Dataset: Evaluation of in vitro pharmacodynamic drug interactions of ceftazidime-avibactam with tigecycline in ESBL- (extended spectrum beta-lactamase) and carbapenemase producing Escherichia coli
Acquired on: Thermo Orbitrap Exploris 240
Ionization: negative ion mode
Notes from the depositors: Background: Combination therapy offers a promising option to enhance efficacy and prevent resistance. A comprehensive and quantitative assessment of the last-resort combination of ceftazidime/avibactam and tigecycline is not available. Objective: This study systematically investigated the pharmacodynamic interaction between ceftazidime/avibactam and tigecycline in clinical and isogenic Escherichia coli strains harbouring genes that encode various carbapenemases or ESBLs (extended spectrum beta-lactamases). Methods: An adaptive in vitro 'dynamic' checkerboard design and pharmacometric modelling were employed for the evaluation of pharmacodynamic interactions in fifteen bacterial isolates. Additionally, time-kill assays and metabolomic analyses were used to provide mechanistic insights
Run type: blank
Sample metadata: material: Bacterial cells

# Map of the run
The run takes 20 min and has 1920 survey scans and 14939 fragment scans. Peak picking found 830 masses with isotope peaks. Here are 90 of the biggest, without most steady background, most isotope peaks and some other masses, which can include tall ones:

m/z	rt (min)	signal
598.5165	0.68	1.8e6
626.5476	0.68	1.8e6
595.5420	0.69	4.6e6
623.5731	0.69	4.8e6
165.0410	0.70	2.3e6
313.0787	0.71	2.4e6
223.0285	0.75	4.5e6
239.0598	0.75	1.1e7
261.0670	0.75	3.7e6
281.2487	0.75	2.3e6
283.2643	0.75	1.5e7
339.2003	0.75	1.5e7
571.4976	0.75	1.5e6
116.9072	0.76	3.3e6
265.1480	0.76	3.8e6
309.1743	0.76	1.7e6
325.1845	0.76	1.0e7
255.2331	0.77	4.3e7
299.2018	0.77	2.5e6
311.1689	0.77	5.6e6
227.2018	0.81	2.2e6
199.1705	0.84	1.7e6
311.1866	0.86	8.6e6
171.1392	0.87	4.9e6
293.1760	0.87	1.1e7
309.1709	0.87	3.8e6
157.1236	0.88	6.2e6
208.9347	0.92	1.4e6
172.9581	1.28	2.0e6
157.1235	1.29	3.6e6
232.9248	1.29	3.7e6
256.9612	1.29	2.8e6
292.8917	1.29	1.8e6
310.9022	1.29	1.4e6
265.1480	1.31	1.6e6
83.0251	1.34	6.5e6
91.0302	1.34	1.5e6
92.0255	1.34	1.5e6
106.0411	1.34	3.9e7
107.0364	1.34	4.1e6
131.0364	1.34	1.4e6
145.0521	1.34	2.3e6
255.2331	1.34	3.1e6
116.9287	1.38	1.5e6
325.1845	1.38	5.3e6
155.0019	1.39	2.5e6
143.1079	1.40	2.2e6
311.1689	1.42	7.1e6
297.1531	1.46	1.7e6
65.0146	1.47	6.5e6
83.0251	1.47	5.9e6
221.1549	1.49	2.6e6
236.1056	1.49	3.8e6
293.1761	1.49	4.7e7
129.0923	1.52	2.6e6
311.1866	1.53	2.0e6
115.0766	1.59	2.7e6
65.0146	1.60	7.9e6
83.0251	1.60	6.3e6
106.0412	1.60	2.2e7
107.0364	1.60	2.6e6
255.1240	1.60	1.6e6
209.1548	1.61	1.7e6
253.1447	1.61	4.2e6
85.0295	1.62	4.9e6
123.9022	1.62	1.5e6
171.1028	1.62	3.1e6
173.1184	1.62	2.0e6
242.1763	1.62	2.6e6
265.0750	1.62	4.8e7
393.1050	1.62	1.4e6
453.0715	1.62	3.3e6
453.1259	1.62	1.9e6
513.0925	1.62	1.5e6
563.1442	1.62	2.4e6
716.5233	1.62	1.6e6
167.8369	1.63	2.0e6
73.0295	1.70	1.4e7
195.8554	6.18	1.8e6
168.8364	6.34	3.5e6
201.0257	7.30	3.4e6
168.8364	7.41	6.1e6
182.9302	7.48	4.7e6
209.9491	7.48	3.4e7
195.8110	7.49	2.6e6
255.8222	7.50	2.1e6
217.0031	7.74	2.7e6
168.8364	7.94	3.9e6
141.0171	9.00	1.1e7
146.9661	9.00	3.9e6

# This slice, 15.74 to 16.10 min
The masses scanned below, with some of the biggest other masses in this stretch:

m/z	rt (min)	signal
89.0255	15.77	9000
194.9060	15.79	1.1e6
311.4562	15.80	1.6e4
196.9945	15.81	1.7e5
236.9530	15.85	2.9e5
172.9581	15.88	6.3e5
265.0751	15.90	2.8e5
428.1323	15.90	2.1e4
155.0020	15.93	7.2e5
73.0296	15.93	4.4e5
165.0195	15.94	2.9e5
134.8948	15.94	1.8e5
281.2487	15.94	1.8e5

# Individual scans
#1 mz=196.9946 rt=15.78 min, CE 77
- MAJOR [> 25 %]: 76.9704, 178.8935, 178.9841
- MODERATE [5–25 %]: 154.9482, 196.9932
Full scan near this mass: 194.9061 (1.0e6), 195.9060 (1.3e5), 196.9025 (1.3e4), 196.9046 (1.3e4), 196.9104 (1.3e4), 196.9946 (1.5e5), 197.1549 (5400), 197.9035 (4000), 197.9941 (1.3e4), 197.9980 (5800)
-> Reads as inorganic or metal-containing ion. Confidence 0.80.

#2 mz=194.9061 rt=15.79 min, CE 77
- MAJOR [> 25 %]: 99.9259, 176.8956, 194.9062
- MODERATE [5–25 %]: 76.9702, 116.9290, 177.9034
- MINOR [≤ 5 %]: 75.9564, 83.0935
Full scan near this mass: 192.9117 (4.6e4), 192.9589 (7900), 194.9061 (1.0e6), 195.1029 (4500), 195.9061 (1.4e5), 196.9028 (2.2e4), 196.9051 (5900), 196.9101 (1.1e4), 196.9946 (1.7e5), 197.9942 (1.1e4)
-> Reads as inorganic or metal-containing ion. Confidence 0.80.

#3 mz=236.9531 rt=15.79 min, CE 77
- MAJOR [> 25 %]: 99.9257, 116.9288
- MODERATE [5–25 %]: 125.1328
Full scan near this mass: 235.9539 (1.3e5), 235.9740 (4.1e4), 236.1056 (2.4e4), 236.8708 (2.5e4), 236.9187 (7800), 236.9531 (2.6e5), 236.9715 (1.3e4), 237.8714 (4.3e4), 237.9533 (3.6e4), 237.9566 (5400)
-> Reads as inorganic or metal-containing ion. This scan alone may not settle the call. Confidence 0.78.

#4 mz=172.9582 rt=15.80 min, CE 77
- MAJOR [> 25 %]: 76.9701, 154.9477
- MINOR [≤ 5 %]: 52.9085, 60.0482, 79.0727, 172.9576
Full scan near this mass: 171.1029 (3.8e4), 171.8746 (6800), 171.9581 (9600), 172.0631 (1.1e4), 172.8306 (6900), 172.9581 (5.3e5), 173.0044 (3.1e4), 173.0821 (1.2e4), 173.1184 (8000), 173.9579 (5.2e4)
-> Best ion formula, uncertain: C2H5O5S2-. This ion alone may not settle the call. Confidence 0.87.
Peaks: 172.9576 precursor | 154.9477 C2H3O4S2- (loss of H2O) | 76.9701 CHO2S- (loss of CH4O3S)

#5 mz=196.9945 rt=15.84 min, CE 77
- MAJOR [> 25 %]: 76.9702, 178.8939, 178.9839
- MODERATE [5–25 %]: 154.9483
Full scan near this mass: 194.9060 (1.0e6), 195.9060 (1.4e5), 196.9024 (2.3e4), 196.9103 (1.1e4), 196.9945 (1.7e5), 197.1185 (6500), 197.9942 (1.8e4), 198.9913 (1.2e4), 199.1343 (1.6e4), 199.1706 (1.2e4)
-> Reads as inorganic or metal-containing ion. Confidence 0.80.

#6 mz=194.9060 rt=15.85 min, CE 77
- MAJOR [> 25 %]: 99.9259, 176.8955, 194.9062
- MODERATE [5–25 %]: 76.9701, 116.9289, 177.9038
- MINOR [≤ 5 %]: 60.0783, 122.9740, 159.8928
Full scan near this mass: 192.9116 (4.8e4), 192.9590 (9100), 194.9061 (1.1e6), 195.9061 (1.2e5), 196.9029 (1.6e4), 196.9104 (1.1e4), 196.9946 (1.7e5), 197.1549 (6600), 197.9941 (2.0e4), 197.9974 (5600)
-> Reads as inorganic or metal-containing ion. Confidence 0.80.

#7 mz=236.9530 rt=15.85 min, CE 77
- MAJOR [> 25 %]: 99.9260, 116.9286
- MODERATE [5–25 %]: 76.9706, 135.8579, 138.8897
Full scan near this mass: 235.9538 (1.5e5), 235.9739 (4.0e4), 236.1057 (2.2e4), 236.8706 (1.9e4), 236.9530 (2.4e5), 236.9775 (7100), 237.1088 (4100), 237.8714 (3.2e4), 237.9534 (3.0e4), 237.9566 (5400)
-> Reads as inorganic or metal-containing ion. This scan alone may not settle the call. Confidence 0.78.

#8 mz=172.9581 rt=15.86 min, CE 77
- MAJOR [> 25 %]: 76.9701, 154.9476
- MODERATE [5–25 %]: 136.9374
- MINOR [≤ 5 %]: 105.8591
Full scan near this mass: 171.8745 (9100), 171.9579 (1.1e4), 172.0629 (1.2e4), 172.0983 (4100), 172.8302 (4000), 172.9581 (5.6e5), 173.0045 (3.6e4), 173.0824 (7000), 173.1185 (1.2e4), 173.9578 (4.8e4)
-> Best ion formula, uncertain: C2H5O5S2-. This ion alone may not settle the call. Confidence 0.87.
Peaks: 154.9476 C2H3O4S2- (loss of H2O) | 136.9374 C2HO3S2- (loss of 2 H2O) | 76.9701 CHO2S- (loss of CH4O3S)

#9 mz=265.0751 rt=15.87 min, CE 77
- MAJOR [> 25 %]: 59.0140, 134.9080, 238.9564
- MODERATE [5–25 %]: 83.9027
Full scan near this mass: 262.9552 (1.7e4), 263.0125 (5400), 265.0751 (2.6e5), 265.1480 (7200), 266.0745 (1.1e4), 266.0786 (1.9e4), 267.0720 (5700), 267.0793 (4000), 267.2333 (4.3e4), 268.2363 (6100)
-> C10H17O6S-; most likely C10H18O6S as [M-H]-. No structure assigned. This scan alone may not settle the call. Confidence 0.77.
Peaks: 59.0140 C2H3O2-

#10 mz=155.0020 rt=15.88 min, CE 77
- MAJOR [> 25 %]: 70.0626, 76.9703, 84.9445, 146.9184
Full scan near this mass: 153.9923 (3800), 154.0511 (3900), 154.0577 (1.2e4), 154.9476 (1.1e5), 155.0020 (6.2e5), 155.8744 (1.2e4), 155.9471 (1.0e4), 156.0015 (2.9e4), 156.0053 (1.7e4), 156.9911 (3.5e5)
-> Best ion formula, uncertain: C3H7O5S-.

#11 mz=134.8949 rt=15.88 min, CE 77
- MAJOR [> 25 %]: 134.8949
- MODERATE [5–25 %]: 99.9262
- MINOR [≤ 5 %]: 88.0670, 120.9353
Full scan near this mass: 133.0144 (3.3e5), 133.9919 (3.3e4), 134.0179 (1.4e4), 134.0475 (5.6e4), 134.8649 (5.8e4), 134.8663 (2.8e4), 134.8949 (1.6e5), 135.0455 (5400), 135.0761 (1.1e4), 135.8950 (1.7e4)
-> Reads as inorganic or metal-containing ion. This scan alone may not settle the call. Confidence 0.78.

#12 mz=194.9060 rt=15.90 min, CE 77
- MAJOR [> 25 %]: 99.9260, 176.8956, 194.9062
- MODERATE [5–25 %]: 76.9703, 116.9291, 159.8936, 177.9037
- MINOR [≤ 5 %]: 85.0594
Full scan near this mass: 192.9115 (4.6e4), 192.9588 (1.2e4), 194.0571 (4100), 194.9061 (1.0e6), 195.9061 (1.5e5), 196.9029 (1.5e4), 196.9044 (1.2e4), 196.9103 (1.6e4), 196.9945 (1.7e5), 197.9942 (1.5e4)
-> Reads as inorganic or metal-containing ion. Confidence 0.80.

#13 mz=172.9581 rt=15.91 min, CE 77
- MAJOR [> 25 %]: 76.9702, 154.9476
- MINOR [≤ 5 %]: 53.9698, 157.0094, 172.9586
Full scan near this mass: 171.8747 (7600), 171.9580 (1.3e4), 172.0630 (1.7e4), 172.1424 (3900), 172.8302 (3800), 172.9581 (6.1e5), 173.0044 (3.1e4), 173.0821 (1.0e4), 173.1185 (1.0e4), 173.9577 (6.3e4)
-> Best ion formula, uncertain: C2H5O5S2-. This ion alone may not settle the call. Confidence 0.86.
Peaks: 172.9586 precursor | 154.9476 C2H3O4S2- (loss of H2O) | 76.9702 CHO2S- (loss of CH4O3S)

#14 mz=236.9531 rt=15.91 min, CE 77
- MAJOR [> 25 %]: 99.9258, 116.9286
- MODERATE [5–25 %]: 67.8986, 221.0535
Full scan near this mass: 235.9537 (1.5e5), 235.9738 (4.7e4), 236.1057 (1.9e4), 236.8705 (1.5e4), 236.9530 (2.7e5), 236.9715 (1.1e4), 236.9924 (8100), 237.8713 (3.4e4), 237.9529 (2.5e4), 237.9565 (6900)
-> Reads as inorganic or metal-containing ion. Confidence 0.65.

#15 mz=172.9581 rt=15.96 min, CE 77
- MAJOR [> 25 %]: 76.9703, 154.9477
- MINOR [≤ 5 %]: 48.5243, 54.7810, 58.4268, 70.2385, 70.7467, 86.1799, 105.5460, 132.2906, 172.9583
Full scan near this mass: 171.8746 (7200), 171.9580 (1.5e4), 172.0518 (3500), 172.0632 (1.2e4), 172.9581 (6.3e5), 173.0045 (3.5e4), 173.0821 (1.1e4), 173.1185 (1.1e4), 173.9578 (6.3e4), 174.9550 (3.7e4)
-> Best ion formula, uncertain: C2H5O5S2-. This ion alone may not settle the call. Confidence 0.83.
Peaks: 172.9583 precursor | 154.9477 C2H3O4S2- (loss of H2O) | 76.9703 CHO2S- (loss of CH4O3S)

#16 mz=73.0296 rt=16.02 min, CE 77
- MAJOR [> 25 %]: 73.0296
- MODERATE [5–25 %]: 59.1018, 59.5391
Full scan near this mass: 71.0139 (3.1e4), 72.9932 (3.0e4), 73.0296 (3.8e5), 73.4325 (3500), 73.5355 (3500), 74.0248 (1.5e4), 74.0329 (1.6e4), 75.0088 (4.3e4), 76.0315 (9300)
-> Composition C3H5O2-; not identified further. This scan alone may not settle the call.

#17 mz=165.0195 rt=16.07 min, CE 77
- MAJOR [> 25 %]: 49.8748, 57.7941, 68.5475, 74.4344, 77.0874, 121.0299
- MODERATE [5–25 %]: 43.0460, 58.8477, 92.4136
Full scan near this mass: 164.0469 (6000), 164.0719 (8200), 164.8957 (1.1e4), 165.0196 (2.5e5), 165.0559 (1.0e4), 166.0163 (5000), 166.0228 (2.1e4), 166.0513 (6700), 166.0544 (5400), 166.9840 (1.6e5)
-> Best ion formula, uncertain: C8H5O4-. Some main peaks are unassigned, so the spectrum may be mixed.

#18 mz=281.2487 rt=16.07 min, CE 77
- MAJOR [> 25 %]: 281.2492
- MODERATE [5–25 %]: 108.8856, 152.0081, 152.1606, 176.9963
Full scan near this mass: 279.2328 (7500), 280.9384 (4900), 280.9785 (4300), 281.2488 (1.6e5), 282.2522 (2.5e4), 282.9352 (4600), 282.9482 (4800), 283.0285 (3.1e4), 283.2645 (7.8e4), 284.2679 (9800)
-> Best ion formula, uncertain: C18H33O2-. This scan alone may not settle the call.

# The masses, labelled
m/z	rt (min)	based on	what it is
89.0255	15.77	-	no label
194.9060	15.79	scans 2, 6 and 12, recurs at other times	probably an inorganic or metal-containing ion (perhaps background, or a peak's tail)
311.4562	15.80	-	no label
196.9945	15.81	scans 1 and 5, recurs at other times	probably an inorganic or metal-containing ion (perhaps background, or a peak's tail)
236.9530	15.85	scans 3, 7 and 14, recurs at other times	probably an inorganic or metal-containing ion (perhaps background, or a peak's tail)
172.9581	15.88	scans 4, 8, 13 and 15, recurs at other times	tentatively C2H5O5S2- (perhaps background, or a peak's tail)
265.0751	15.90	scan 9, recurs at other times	probably C10H18O6S [M-H]- (perhaps background, or a peak's tail)
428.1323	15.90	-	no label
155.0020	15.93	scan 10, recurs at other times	tentatively C3H7O5S- (perhaps background, or a peak's tail)
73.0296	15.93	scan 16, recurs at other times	probably C3H5O2- (perhaps background, or a peak's tail)
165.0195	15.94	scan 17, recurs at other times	tentatively C8H5O4- (the spectrum may be mixed) (perhaps background, or a peak's tail)
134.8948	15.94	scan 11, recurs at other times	probably an inorganic or metal-containing ion (perhaps background, or a peak's tail)
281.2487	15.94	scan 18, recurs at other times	tentatively C18H33O2- (perhaps background, or a peak's tail)